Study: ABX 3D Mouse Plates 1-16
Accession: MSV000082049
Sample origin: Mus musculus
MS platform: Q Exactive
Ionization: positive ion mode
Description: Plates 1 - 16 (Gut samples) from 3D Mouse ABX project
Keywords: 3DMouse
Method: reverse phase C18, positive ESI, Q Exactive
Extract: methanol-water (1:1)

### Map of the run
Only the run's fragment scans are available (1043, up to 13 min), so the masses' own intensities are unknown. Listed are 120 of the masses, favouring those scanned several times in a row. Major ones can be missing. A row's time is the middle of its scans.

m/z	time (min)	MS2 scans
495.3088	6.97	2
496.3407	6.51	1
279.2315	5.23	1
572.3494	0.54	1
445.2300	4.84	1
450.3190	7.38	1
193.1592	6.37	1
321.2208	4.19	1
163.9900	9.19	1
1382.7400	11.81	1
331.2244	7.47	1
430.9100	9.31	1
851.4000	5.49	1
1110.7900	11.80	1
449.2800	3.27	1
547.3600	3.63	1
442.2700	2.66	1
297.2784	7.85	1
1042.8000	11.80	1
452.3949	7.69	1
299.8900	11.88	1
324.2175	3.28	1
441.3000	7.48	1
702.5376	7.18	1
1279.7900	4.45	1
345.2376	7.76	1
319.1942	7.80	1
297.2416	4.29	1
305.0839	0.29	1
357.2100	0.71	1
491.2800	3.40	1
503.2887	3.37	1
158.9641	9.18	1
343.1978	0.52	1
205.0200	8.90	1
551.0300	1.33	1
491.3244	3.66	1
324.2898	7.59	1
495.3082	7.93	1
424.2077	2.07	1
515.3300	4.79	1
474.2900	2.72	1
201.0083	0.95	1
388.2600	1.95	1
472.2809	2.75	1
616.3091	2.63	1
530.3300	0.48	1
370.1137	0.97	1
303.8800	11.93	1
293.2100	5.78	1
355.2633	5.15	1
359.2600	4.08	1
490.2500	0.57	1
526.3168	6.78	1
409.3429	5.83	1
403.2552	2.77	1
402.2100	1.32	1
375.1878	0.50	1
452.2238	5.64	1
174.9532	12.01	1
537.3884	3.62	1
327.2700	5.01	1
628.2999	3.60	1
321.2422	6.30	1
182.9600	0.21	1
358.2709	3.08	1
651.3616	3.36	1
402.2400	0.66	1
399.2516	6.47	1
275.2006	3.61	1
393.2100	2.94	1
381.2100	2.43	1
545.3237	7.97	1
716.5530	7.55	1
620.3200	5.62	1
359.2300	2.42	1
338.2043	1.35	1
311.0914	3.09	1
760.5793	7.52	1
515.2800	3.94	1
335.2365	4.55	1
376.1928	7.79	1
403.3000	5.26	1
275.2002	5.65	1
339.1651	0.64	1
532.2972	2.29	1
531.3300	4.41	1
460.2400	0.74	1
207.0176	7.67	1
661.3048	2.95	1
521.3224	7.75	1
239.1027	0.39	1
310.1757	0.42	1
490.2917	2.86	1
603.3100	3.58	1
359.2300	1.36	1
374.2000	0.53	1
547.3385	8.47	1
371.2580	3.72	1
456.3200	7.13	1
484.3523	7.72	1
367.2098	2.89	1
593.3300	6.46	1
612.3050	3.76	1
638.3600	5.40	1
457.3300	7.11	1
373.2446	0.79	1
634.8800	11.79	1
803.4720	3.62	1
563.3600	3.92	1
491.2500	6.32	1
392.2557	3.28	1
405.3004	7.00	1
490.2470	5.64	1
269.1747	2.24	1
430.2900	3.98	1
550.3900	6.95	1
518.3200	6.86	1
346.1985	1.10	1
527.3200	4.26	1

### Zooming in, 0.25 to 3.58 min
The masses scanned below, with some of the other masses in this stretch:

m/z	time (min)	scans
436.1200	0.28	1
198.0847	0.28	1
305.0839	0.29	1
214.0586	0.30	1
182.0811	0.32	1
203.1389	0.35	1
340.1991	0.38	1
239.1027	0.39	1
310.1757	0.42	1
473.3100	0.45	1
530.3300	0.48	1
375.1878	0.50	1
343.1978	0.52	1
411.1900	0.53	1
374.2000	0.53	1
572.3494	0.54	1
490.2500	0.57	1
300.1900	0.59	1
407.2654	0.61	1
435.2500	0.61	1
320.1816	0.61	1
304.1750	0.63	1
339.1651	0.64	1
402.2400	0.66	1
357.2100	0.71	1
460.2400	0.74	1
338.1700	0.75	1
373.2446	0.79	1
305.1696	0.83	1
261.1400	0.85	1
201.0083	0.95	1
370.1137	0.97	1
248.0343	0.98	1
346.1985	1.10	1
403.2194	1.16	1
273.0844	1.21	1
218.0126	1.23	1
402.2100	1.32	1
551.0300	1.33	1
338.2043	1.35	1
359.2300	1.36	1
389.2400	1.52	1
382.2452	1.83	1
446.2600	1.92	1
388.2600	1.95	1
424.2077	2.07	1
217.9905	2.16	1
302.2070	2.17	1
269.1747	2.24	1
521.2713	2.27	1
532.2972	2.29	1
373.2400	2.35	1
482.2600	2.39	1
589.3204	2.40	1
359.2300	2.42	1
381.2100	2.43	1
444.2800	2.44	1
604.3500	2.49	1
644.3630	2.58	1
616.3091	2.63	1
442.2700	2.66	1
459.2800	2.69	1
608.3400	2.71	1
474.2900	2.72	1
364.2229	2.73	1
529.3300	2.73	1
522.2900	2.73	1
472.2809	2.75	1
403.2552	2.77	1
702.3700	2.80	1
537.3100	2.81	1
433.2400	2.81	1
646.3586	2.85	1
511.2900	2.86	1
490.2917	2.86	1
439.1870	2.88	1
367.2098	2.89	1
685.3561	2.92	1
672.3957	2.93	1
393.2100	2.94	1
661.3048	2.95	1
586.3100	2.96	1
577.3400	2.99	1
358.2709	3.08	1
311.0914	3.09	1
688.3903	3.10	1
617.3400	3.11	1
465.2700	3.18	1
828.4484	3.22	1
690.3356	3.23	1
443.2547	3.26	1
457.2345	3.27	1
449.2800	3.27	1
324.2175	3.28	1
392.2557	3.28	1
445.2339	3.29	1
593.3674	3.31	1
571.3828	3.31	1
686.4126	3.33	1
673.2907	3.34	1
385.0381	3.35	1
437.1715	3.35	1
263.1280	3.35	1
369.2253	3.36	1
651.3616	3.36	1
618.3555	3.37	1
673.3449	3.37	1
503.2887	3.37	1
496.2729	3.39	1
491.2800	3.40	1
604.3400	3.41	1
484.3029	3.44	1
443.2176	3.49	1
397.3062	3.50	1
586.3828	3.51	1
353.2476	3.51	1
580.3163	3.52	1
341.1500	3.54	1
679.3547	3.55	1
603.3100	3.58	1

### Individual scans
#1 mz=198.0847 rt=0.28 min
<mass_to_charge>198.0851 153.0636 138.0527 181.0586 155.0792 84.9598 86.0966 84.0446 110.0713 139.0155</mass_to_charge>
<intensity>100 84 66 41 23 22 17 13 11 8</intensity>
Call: Tentative: Citrulline (C6H13N3O3, [M+Na]+), NC(=O)NCCCC(N)C(=O)O, or a close isomer.
Assigned peaks:
138.0527 C5H9NNaO2+
153.0636 C5H10N2NaO2+
155.0792 C5H12N2NaO2+
181.0586 C6H10N2NaO3+
198.0851 C6H13N3NaO3+ precursor

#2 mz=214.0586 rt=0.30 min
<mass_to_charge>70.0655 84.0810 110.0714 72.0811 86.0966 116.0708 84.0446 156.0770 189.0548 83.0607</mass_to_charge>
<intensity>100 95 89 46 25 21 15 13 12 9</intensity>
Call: Comes out with scan 1, and together they fit one molecule, C6H13N3O3, as [M+Na]+ there and [M+K]+ here. Tentatively Citrulline, NC(=O)NCCCC(N)C(=O)O (C6H13N3O3, [M+K]+). (p = 0.54).
Candidates for C6H13N3O3 [M+K]+, with the chance of each:
Citrulline, NC(=O)NCCCC(N)C(=O)O, p=54%
none of these, p=46%
Assigned peaks:
70.0655 C4H8N+
72.0811 C4H10N+
83.0607 C4H7N2+
84.0446 C4H6NO+
84.0810 C5H10N+
86.0966 C5H12N+
110.0714 C5H8N3+
116.0708 C5H10NO2+
156.0770 C6H10N3O2+

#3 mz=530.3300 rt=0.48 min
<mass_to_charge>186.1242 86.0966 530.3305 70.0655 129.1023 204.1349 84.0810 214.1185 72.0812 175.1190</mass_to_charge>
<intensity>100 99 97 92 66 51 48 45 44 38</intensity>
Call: Likely formula C23H43N7O7 ([M+H]+, ion C23H44N7O7+). (p = 0.89).
Assigned peaks:
70.0655 C4H8N+
72.0812 C4H10N+
84.0810 C5H10N+
86.0966 C5H12N+
129.1023 C6H13N2O+
175.1190 C6H15N4O2+
186.1242 C8H16N3O2+
204.1349 C8H18N3O3+
214.1185 C9H16N3O3+
530.3305 C23H44N7O7+ precursor

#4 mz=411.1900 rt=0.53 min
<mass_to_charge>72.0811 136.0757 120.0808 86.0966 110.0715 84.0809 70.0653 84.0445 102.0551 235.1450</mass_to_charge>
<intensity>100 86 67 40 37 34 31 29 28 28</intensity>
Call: Fragments with one fitting formula: 120.0808 C8H10N+, 110.0715 C5H8N3+, 102.0551 C4H8NO2+, 86.0966 C5H12N+, 84.0809 C5H10N+, 84.0445 C4H6NO+, 72.0811 C4H10N+, 70.0653 C4H8N+. Often a marker: 120.0808 (phenylalanine immonium), 110.0715 (histidine immonium), 86.0966 (leucine or isoleucine immonium); isomers are possible. Candidate ion formulas, none certain: C15H31N4O7S+ 0.09. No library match.

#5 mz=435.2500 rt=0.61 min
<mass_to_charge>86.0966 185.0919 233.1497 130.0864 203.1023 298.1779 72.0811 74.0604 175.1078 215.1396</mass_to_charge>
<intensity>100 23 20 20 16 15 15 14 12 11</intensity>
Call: Fragments with one fitting formula: 130.0864 C6H12NO2+, 86.0966 C5H12N+, 74.0604 C3H8NO+, 72.0811 C4H10N+. Often a marker: 86.0966 (leucine or isoleucine immonium); isomers are possible. Candidate ion formulas, none certain: C23H35N2O6+ 0.16. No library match.

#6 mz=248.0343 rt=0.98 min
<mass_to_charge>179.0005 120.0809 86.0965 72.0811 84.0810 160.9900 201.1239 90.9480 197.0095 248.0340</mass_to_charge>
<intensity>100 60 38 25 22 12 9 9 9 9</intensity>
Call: Fragments with one fitting formula: 84.0810 C5H10N+. Often a marker: 84.0810 (lysine or pipecolate immonium); isomers are possible. No formula scored well. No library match.

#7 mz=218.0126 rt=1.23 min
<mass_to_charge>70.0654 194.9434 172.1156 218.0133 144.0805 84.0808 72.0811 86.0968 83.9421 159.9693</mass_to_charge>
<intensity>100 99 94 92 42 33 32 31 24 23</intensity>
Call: No formula scored well. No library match.

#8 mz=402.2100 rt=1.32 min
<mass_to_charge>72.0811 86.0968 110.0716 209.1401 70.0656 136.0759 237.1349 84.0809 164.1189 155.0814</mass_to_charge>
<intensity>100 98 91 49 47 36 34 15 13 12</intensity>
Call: Fragments with one fitting formula: 136.0759 C8H10NO+, 86.0968 C5H12N+, 84.0809 C5H10N+, 72.0811 C4H10N+, 70.0656 C4H8N+. Often a marker: 136.0759 (tyrosine immonium), 86.0968 (leucine or isoleucine immonium), 70.0656 (proline immonium); isomers are possible. No formula scored well. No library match.

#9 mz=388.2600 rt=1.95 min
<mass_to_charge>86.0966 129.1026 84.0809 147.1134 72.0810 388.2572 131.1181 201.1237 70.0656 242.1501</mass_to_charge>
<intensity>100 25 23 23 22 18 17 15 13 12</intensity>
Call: Candidate ion formulas, none certain: C22H34N3O3+ 0.51. The first would be C22H33N3O3 as [M+H]+. Assuming C22H34N3O3+: peaks explained: 242.1501 C11H20N3O3+, 201.1237 C9H17N2O3+, 147.1134 C6H15N2O2+, 131.1181 C6H15N2O+, 129.1026 C6H13N2O+, 86.0966 C5H12N+, 84.0809 C5H10N+, 72.0810 C4H10N+, 70.0656 C4H8N+. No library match.

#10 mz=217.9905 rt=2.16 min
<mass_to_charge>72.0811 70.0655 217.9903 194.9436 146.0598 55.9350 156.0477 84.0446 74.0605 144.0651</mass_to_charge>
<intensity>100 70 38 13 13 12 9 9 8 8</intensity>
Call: No formula scored well. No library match.

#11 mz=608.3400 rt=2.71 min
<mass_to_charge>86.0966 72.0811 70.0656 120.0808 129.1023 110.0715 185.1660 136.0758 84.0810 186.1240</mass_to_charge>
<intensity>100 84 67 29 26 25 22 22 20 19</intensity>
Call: Fragments with one fitting formula: 136.0758 C8H10NO+, 129.1023 C6H13N2O+, 120.0808 C8H10N+, 110.0715 C5H8N3+, 86.0966 C5H12N+, 84.0810 C5H10N+, 72.0811 C4H10N+, 70.0656 C4H8N+. Often a marker: 136.0758 (tyrosine immonium), 120.0808 (phenylalanine immonium), 110.0715 (histidine immonium); isomers are possible. No formula scored well. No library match.

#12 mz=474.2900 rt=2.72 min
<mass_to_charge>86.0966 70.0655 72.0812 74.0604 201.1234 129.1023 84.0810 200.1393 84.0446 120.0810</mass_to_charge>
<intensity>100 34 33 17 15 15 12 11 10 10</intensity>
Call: Likely formula C21H39N5O7 ([M+H]+, ion C21H40N5O7+). (p = 0.85).
Candidates for C21H39N5O7 [M+H]+, with the chance of each:
CC(C)CC(N)C(=O)NC(CC(=O)O)C(=O)NC(CCCCN)C(=O)NC(C(=O)O)C(C)C (in silico), p=5%
CC(C)CC(N)C(=O)NC(CC(=O)O)C(=O)NC(C(=O)NC(CCCCN)C(=O)O)C(C)C (in silico), p=5%
none of these, p=90%
Assigned peaks:
70.0655 C4H8N+
72.0812 C4H10N+
74.0604 C3H8NO+
84.0446 C4H6NO+
84.0810 C5H10N+
86.0966 C5H12N+
120.0810 C8H10N+
129.1023 C6H13N2O+
200.1393 C9H18N3O2+
201.1234 C9H17N2O3+

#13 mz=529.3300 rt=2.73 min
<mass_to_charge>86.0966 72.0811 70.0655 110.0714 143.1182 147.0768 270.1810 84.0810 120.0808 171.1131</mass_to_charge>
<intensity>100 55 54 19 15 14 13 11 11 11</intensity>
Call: Fragments with one fitting formula: 171.1131 C8H15N2O2+, 147.0768 C5H11N2O3+, 143.1182 C7H15N2O+, 120.0808 C8H10N+, 110.0714 C5H8N3+, 86.0966 C5H12N+, 84.0810 C5H10N+, 72.0811 C4H10N+, 70.0655 C4H8N+. Often a marker: 110.0714 (histidine immonium), 86.0966 (leucine or isoleucine immonium), 70.0655 (proline immonium); isomers are possible. No formula scored well. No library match.

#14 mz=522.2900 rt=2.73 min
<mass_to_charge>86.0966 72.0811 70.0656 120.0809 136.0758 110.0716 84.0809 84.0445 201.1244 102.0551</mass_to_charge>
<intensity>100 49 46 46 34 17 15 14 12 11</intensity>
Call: Best ion formula, uncertain: C25H40N5O7+. (p = 0.67).
Assigned peaks:
70.0656 C4H8N+
72.0811 C4H10N+
84.0445 C4H6NO+
84.0809 C5H10N+
86.0966 C5H12N+
102.0551 C4H8NO2+
110.0716 C5H8N3+
120.0809 C8H10N+
136.0758 C8H10NO+
201.1244 C9H17N2O3+

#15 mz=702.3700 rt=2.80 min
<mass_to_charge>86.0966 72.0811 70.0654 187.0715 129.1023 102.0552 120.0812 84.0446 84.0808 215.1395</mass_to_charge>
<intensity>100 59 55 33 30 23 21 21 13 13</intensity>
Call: Fragments with one fitting formula: 129.1023 C6H13N2O+, 120.0812 C8H10N+, 102.0552 C4H8NO2+, 86.0966 C5H12N+, 84.0808 C5H10N+, 84.0446 C4H6NO+, 72.0811 C4H10N+, 70.0654 C4H8N+. Often a marker: 120.0812 (phenylalanine immonium), 86.0966 (leucine or isoleucine immonium), 84.0446 (glutamate or glutamine fragment); isomers are possible. No formula scored well. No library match.

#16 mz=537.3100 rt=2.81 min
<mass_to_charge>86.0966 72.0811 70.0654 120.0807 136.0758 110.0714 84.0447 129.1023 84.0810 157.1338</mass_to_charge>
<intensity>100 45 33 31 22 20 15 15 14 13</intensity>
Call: Fragments with one fitting formula: 157.1338 C8H17N2O+, 136.0758 C8H10NO+, 120.0807 C8H10N+, 110.0714 C5H8N3+, 86.0966 C5H12N+, 84.0810 C5H10N+, 84.0447 C4H6NO+, 72.0811 C4H10N+, 70.0654 C4H8N+. Often a marker: 136.0758 (tyrosine immonium), 120.0807 (phenylalanine immonium), 110.0714 (histidine immonium); isomers are possible. Candidate ion formulas, none certain: C27H45N4O5S+ 0.15. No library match.

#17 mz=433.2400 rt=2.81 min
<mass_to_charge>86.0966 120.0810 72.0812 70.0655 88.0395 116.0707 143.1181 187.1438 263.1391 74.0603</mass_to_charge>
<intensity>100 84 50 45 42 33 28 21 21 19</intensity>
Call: Fragments with one fitting formula: 143.1181 C7H15N2O+, 120.0810 C8H10N+, 116.0707 C5H10NO2+, 88.0395 C3H6NO2+, 86.0966 C5H12N+, 74.0603 C3H8NO+, 72.0812 C4H10N+, 70.0655 C4H8N+. Often a marker: 120.0810 (phenylalanine immonium), 86.0966 (leucine or isoleucine immonium), 70.0655 (proline immonium); isomers are possible. Candidate ion formulas, none certain: C17H33N6O7+ 0.21. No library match.

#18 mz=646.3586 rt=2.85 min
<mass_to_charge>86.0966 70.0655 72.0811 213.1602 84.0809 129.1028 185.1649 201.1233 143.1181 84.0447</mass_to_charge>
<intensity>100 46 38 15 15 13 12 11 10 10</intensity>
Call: Fragments with one fitting formula: 143.1181 C7H15N2O+, 129.1028 C6H13N2O+, 86.0966 C5H12N+, 84.0809 C5H10N+, 84.0447 C4H6NO+, 72.0811 C4H10N+, 70.0655 C4H8N+. Often a marker: 86.0966 (leucine or isoleucine immonium), 70.0655 (proline immonium); isomers are possible. No formula scored well. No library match.

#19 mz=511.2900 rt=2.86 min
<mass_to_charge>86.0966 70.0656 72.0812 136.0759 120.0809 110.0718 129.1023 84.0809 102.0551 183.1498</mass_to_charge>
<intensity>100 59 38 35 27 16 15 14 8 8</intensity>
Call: Best ion formula, uncertain: C26H40N4NaO5+. (p = 0.54).
Assigned peaks:
70.0656 C4H8N+
72.0812 C4H10N+
84.0809 C5H10N+
86.0966 C5H12N+
102.0551 C4H8NO2+
110.0718 C5H8N3+
120.0809 C8H10N+
129.1023 C6H13N2O+
136.0759 C8H10NO+
183.1498 C10H19N2O+

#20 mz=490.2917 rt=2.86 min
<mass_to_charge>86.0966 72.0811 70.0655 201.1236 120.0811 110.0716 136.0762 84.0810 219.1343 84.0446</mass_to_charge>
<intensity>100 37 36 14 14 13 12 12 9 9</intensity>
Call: Best ion formula, uncertain: C26H40N3O6+. This ion alone may not settle the call. (p = 0.64).
Assigned peaks:
70.0655 C4H8N+
72.0811 C4H10N+
84.0446 C4H6NO+
84.0810 C5H10N+
86.0966 C5H12N+
110.0716 C5H8N3+
120.0811 C8H10N+
136.0762 C8H10NO+
201.1236 C9H17N2O3+
219.1343 C9H19N2O4+

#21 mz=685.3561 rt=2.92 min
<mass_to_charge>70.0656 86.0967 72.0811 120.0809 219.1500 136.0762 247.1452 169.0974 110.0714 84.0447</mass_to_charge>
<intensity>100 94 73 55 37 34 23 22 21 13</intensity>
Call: Fragments with one fitting formula: 169.0974 C8H13N2O2+, 136.0762 C8H10NO+, 120.0809 C8H10N+, 110.0714 C5H8N3+, 86.0967 C5H12N+, 84.0447 C4H6NO+, 72.0811 C4H10N+, 70.0656 C4H8N+. Often a marker: 136.0762 (tyrosine immonium), 120.0809 (phenylalanine immonium), 110.0714 (histidine immonium); isomers are possible. No formula scored well. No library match.

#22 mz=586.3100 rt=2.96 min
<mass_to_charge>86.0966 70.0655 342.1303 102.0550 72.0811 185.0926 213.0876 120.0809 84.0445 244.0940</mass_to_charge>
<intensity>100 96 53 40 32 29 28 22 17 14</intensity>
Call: [M+H]+ of C26H43N5O10; a weak lead is CCC(C)C(NC(=O)C(CC(=O)O)NC(=O)C(NC(=O)C1CCCN1C(=O)C(N)CCC(=O)O)C(C)CC)C(=O)O or something close to it. (p = 0.52).
Assigned peaks:
70.0655 C4H8N+
72.0811 C4H10N+
84.0445 C4H6NO+
86.0966 C5H12N+
102.0550 C4H8NO2+
120.0809 C8H10N+
185.0926 C8H13N2O3+
213.0876 C9H13N2O4+
244.0940 C9H14N3O5+
342.1303 C14H20N3O7+

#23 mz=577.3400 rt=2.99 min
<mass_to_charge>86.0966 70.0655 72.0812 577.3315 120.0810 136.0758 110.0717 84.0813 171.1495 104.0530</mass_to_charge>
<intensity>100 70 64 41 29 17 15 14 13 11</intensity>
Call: Best ion formula, uncertain: C25H49N6O7S+. This ion alone may not settle the call. (p = 0.69).
Assigned peaks:
70.0655 C4H8N+
72.0812 C4H10N+
84.0813 C5H10N+
86.0966 C5H12N+
104.0530 C4H10NS+
110.0717 C5H8N3+
120.0810 C8H10N+
136.0758 C8H10NO+
171.1495 C9H19N2O+

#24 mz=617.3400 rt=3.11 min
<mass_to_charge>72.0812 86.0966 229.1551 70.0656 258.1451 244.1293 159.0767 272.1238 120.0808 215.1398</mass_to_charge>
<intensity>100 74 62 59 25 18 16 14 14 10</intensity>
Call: Fragments with one fitting formula: 159.0767 C6H11N2O3+, 120.0808 C8H10N+, 86.0966 C5H12N+, 72.0812 C4H10N+, 70.0656 C4H8N+. Often a marker: 86.0966 (leucine or isoleucine immonium), 70.0656 (proline immonium); isomers are possible. No formula scored well. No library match.

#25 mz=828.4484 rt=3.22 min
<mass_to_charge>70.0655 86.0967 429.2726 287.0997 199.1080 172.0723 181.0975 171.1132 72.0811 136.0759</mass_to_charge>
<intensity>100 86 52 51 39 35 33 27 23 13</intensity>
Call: Fragments with one fitting formula: 171.1132 C8H15N2O2+, 136.0759 C8H10NO+, 86.0967 C5H12N+, 72.0811 C4H10N+, 70.0655 C4H8N+. Often a marker: 86.0967 (leucine or isoleucine immonium), 70.0655 (proline immonium); isomers are possible. No formula scored well. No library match.

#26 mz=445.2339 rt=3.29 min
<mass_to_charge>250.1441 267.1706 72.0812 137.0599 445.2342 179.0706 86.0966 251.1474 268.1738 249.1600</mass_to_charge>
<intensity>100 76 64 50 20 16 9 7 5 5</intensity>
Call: Tentatively JBIR-94, COc1cc(CCC(=O)NCCCCNC(=O)CCc2ccc(O)c(OC)c2)ccc1O (C24H32N2O6, [M+H]+). (p = 0.70).
Candidates for C24H32N2O6 [M+H]+, with the chance of each:
JBIR-94, COc1cc(CCC(=O)NCCCCNC(=O)CCc2ccc(O)c(OC)c2)ccc1O, p=70%
none of these, p=30%
Assigned peaks:
72.0812 C4H10N+
86.0966 C5H12N+
137.0599 C8H9O2+
179.0706 C10H11O3+
249.1600 C14H21N2O2+
250.1441 C14H20NO3+
267.1706 C14H23N2O3+
445.2342 C24H33N2O6+ precursor

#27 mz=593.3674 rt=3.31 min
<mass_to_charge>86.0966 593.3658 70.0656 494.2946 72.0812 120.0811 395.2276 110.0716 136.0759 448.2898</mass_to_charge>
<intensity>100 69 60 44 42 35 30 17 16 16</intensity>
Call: Fragments with one fitting formula: 136.0759 C8H10NO+, 120.0811 C8H10N+, 86.0966 C5H12N+, 72.0812 C4H10N+, 70.0656 C4H8N+. Often a marker: 136.0759 (tyrosine immonium), 120.0811 (phenylalanine immonium), 86.0966 (leucine or isoleucine immonium); isomers are possible. No formula scored well. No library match.

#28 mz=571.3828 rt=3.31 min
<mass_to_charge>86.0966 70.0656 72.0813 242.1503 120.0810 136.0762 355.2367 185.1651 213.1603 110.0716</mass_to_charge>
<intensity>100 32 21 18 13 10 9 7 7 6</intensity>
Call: Fragments with one fitting formula: 136.0762 C8H10NO+, 120.0810 C8H10N+, 86.0966 C5H12N+, 72.0813 C4H10N+, 70.0656 C4H8N+. Often a marker: 86.0966 (leucine or isoleucine immonium), 70.0656 (proline immonium); isomers are possible. No formula scored well. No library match.

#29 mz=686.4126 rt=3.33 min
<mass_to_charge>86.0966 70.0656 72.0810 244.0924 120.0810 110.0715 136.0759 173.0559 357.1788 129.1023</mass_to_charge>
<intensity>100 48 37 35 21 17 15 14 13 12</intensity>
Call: Fragments with one fitting formula: 173.0559 C6H9N2O4+, 136.0759 C8H10NO+, 129.1023 C6H13N2O+, 120.0810 C8H10N+, 110.0715 C5H8N3+, 86.0966 C5H12N+, 72.0810 C4H10N+, 70.0656 C4H8N+. Often a marker: 136.0759 (tyrosine immonium), 120.0810 (phenylalanine immonium), 110.0715 (histidine immonium); isomers are possible. No formula scored well. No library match.

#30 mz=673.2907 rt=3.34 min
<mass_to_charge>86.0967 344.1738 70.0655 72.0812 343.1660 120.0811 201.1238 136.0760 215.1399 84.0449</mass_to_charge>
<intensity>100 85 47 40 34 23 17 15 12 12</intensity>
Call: Fragments with one fitting formula: 136.0760 C8H10NO+, 120.0811 C8H10N+, 86.0967 C5H12N+, 84.0449 C4H6NO+, 72.0812 C4H10N+, 70.0655 C4H8N+. Often a marker: 120.0811 (phenylalanine immonium), 86.0967 (leucine or isoleucine immonium), 70.0655 (proline immonium); isomers are possible. Candidate ion formulas, none certain: C41H41N2O7+ 0.09. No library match.

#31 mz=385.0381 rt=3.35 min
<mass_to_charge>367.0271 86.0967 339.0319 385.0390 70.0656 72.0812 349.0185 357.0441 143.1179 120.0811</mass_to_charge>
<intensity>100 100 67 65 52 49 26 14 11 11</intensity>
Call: Mass differences fit H2O to 367.0271, CO to 357.0441, 2 H2O to 349.0185, CH2O2 to 339.0319. Fragments with one fitting formula: 120.0811 C8H10N+, 86.0967 C5H12N+, 72.0812 C4H10N+, 70.0656 C4H8N+. Often a marker: 86.0967 (leucine or isoleucine immonium), 70.0656 (proline immonium); isomers are possible. Candidate ion formulas, none certain: C11H19N2O7P2S+ 0.11. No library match.

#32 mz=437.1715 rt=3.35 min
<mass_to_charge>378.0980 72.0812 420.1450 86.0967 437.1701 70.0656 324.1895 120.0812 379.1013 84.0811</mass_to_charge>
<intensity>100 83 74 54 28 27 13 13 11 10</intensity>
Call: Best ion formula, uncertain: C24H25N2O6+. (p = 0.82).
Assigned peaks:
70.0656 C4H8N+
72.0812 C4H10N+
84.0811 C5H10N+
86.0967 C5H12N+
120.0812 C8H10N+
378.0980 C21H16NO6+
420.1450 C24H22NO6+
437.1701 C24H25N2O6+ precursor

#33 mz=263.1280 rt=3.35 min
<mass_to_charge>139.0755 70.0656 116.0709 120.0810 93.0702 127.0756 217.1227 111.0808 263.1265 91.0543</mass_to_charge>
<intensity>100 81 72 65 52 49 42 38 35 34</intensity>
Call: Mass differences fit CH2O2 to 217.1227. Fragments with one fitting formula: 127.0756 C7H11O2+, 120.0810 C8H10N+, 116.0709 C5H10NO2+, 111.0808 C7H11O+, 93.0702 C7H9+, 91.0543 C7H7+, 70.0656 C4H8N+. Often a marker: 120.0810 (phenylalanine immonium), 91.0543 (benzyl or tropylium), 70.0656 (proline immonium); isomers are possible. No formula scored well. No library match.

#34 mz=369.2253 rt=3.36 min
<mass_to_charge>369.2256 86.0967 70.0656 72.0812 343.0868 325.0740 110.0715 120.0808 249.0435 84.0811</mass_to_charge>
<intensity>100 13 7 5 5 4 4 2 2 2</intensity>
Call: Fragments with one fitting formula: 120.0808 C8H10N+, 110.0715 C5H8N3+, 86.0967 C5H12N+, 84.0811 C5H10N+, 72.0812 C4H10N+, 70.0656 C4H8N+. Often a marker: 120.0808 (phenylalanine immonium), 110.0715 (histidine immonium), 86.0967 (leucine or isoleucine immonium); isomers are possible. No formula scored well. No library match.

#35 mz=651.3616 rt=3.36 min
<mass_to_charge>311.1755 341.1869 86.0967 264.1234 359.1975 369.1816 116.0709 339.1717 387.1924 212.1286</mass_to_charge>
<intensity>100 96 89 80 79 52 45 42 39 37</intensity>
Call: Best ion formula, uncertain: C32H51N4O10+. (p = 0.64).
Assigned peaks:
86.0967 C5H12N+
116.0709 C5H10NO2+
212.1286 C11H18NO3+
264.1234 C14H18NO4+
311.1755 C19H23N2O2+
339.1717 C20H23N2O3+
341.1869 C20H25N2O3+
359.1975 C20H27N2O4+
369.1816 C21H25N2O4+
387.1924 C21H27N2O5+

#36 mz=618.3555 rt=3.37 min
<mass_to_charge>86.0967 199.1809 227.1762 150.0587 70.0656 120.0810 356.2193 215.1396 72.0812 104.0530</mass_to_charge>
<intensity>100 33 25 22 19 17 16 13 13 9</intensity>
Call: Fragments with one fitting formula: 120.0810 C8H10N+, 86.0967 C5H12N+, 72.0812 C4H10N+, 70.0656 C4H8N+. Often a marker: 120.0810 (phenylalanine immonium), 86.0967 (leucine or isoleucine immonium), 70.0656 (proline immonium); isomers are possible. No formula scored well. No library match.

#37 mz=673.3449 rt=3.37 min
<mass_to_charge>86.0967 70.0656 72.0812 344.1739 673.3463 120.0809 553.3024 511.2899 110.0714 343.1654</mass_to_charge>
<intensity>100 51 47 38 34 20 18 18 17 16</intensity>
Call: Likely formula C32H50N4O10 ([M+Na]+, ion C32H50N4NaO10+). A better scan would help confirm this. (p = 0.75).
Assigned peaks:
70.0656 C4H8N+
72.0812 C4H10N+
86.0967 C5H12N+
110.0714 C5H8N3+
120.0809 C8H10N+
343.1654 C19H23N2O4+
344.1739 C20H23N3NaO+
511.2899 C26H40N4NaO5+
673.3463 C32H50N4NaO10+ precursor

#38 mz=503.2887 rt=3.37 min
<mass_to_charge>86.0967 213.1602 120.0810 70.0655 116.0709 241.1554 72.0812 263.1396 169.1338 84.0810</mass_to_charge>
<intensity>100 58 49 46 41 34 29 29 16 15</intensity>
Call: Likely formula C26H38N4O6 ([M+H]+, ion C26H39N4O6+). (p = 0.90).
Assigned peaks:
70.0655 C4H8N+
72.0812 C4H10N+
84.0810 C5H10N+
86.0967 C5H12N+
116.0709 C5H10NO2+
120.0810 C8H10N+
169.1338 C9H17N2O+
213.1602 C11H21N2O2+
241.1554 C12H21N2O3+
263.1396 C14H19N2O3+

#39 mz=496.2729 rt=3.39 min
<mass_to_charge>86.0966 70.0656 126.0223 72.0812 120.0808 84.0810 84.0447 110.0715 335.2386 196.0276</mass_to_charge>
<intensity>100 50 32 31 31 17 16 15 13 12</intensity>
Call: Best ion formula, uncertain: C26H42NO6S+. The call may need more than this one scan. (p = 0.72).
Assigned peaks:
70.0656 C4H8N+
72.0812 C4H10N+
84.0447 C4H6NO+
84.0810 C5H10N+
86.0966 C5H12N+
120.0808 C8H10N+
126.0223 C2H8NO3S+
196.0276 C5H10NO5S+
335.2386 C24H31O+

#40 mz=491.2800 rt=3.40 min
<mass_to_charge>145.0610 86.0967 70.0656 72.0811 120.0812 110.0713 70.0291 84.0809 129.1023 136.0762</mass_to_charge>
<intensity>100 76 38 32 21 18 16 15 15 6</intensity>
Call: Fragments with one fitting formula: 145.0610 C5H9N2O3+, 136.0762 C8H10NO+, 129.1023 C6H13N2O+, 120.0812 C8H10N+, 110.0713 C5H8N3+, 86.0967 C5H12N+, 84.0809 C5H10N+, 72.0811 C4H10N+, 70.0656 C4H8N+, 70.0291 C3H4NO+. Often a marker: 120.0812 (phenylalanine immonium), 110.0713 (histidine immonium), 86.0967 (leucine or isoleucine immonium); isomers are possible. No formula scored well. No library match.

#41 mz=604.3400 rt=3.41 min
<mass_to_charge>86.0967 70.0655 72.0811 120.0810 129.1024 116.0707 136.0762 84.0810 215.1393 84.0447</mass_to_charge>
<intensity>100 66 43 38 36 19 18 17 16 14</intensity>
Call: Fragments with one fitting formula: 136.0762 C8H10NO+, 129.1024 C6H13N2O+, 120.0810 C8H10N+, 116.0707 C5H10NO2+, 86.0967 C5H12N+, 84.0810 C5H10N+, 84.0447 C4H6NO+, 72.0811 C4H10N+, 70.0655 C4H8N+. Often a marker: 136.0762 (tyrosine immonium), 120.0810 (phenylalanine immonium), 86.0967 (leucine or isoleucine immonium); isomers are possible. No formula scored well. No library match.

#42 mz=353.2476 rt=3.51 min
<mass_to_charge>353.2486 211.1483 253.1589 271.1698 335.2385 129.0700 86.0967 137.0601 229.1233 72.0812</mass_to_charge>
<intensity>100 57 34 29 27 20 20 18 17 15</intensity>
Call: Mass differences fit H2O to 335.2385. Fragments with one fitting formula: 129.0700 C10H9+, 86.0967 C5H12N+, 72.0812 C4H10N+. Often a marker: 86.0967 (leucine or isoleucine immonium); isomers are possible. No formula scored well. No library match.

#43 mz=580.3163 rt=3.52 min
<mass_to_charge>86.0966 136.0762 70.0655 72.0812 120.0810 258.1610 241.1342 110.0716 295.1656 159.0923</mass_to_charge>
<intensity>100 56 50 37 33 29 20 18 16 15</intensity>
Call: Fragments with one fitting formula: 159.0923 C10H11N2+, 136.0762 C8H10NO+, 120.0810 C8H10N+, 86.0966 C5H12N+, 72.0812 C4H10N+, 70.0655 C4H8N+. Often a marker: 136.0762 (tyrosine immonium), 120.0810 (phenylalanine immonium), 86.0966 (leucine or isoleucine immonium); isomers are possible. Candidate ion formulas, none certain: C36H42N3O4+ 0.09. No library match.

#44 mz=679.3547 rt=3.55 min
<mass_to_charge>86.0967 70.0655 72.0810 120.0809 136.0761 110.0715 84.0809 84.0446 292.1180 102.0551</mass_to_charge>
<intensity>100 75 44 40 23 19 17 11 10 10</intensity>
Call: Fragments with one fitting formula: 136.0761 C8H10NO+, 120.0809 C8H10N+, 110.0715 C5H8N3+, 102.0551 C4H8NO2+, 86.0967 C5H12N+, 84.0809 C5H10N+, 84.0446 C4H6NO+, 72.0810 C4H10N+, 70.0655 C4H8N+. Often a marker: 136.0761 (tyrosine immonium), 120.0809 (phenylalanine immonium), 110.0715 (histidine immonium); isomers are possible. No formula scored well. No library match.

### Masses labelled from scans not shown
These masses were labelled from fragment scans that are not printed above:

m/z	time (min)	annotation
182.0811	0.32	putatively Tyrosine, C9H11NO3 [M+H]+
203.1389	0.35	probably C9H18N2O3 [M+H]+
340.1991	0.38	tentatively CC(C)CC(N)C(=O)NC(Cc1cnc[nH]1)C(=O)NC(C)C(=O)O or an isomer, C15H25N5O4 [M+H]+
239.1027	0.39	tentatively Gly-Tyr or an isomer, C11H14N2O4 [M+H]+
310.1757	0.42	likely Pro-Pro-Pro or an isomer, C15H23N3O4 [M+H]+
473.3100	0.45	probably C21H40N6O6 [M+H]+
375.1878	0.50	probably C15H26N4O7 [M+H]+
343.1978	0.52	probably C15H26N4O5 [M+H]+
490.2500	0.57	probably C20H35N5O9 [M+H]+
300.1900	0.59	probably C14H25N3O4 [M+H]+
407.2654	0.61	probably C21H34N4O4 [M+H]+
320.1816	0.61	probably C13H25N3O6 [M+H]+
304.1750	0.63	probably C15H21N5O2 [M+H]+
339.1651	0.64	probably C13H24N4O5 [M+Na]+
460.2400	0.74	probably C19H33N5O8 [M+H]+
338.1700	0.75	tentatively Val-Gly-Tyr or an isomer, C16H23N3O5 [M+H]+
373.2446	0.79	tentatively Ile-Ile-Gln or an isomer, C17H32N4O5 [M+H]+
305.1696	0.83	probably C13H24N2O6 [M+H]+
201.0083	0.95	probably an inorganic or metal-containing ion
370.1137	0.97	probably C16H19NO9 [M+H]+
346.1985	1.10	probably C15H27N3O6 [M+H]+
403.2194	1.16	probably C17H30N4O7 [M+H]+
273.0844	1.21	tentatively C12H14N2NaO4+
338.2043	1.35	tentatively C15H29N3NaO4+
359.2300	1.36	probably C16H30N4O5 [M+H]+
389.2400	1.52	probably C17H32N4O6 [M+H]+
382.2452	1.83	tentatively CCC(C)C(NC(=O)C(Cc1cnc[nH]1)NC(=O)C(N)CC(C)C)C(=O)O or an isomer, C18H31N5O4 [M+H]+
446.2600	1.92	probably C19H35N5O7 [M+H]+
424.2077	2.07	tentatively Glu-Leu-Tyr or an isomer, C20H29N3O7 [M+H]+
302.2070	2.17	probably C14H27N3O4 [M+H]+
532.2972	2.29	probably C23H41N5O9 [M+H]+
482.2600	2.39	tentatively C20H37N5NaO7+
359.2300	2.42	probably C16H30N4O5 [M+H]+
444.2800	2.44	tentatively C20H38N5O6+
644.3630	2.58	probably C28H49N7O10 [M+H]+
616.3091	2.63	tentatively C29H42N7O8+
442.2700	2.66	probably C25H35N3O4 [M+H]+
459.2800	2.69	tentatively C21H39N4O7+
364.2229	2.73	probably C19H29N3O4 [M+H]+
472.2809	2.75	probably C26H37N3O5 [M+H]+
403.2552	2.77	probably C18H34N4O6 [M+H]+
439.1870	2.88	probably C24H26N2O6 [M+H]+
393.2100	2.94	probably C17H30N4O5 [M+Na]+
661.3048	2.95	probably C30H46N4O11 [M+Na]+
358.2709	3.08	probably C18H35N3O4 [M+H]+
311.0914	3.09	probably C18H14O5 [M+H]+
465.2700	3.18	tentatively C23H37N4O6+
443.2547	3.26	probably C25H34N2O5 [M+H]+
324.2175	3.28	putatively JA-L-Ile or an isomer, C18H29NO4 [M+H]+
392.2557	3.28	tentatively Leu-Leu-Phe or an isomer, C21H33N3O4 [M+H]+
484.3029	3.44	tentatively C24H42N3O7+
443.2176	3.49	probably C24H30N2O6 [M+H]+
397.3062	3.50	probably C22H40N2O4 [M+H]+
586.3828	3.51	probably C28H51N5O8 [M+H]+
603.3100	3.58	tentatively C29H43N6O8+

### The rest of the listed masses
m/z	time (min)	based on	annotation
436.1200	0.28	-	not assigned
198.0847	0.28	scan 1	tentatively Citrulline or an isomer, C6H13N3O3 [M+Na]+
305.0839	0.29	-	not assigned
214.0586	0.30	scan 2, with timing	probably [M+K]+ of the molecule that gives 198.0847 (tentatively Citrulline or an isomer)
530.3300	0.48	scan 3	probably C23H43N7O7 [M+H]+
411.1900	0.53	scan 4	not assigned
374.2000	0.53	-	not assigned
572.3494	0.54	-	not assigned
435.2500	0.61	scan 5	not assigned
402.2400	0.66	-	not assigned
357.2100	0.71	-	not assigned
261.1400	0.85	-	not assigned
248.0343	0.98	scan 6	not assigned
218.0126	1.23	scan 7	not assigned
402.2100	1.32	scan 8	not assigned
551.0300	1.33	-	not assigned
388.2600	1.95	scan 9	not assigned
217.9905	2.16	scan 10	not assigned
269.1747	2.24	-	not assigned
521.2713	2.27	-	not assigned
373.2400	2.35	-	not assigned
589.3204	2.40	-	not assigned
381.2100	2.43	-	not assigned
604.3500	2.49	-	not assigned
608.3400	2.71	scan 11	not assigned
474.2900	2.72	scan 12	probably C21H39N5O7 [M+H]+
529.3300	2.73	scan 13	not assigned
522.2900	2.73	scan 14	tentatively C25H40N5O7+
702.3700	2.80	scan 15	not assigned
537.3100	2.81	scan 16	not assigned
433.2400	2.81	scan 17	not assigned
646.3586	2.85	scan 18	not assigned
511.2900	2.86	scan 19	tentatively C26H40N4NaO5+
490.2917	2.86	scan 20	tentatively C26H40N3O6+
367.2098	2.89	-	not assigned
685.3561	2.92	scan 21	not assigned
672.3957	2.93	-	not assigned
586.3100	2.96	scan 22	tentatively CCC(C)C(NC(=O)C(CC(=O)O)NC(=O)C(NC(=O)C1CCCN1C(=O)C(N)CCC(=O)O)C(C)CC)C(=O)O or an isomer, C26H43N5O10 [M+H]+
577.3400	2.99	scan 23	tentatively C25H49N6O7S+
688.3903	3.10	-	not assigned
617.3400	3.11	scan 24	not assigned
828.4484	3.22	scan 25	not assigned
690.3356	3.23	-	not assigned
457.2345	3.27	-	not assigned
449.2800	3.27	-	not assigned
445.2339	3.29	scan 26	tentatively JBIR-94, C24H32N2O6 [M+H]+
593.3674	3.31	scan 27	not assigned
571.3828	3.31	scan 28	not assigned
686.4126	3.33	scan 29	not assigned
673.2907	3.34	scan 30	not assigned
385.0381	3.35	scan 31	not assigned
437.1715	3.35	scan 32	tentatively C24H25N2O6+
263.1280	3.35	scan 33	not assigned
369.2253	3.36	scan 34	not assigned
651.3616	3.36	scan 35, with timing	probably [M+H]+ of the molecule that gives 673.3449 (C32H50N4O10)
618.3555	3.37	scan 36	not assigned
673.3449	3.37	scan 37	probably C32H50N4O10 [M+Na]+
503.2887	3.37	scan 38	probably C26H38N4O6 [M+H]+
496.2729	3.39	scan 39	tentatively C26H42NO6S+
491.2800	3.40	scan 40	not assigned
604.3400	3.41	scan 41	not assigned
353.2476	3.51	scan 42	not assigned
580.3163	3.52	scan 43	not assigned
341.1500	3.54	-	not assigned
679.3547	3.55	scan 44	not assigned

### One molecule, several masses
- At 0.28 min, 2 masses probably come from one molecule, tentatively Citrulline or an isomer (C6H13N3O3): 198.0847 [M+Na]+ and 214.0586 [M+K]+.
- At 3.37 min, 2 masses probably come from one molecule, C32H50N4O10: 673.3449 [M+Na]+ and 651.3616 [M+H]+.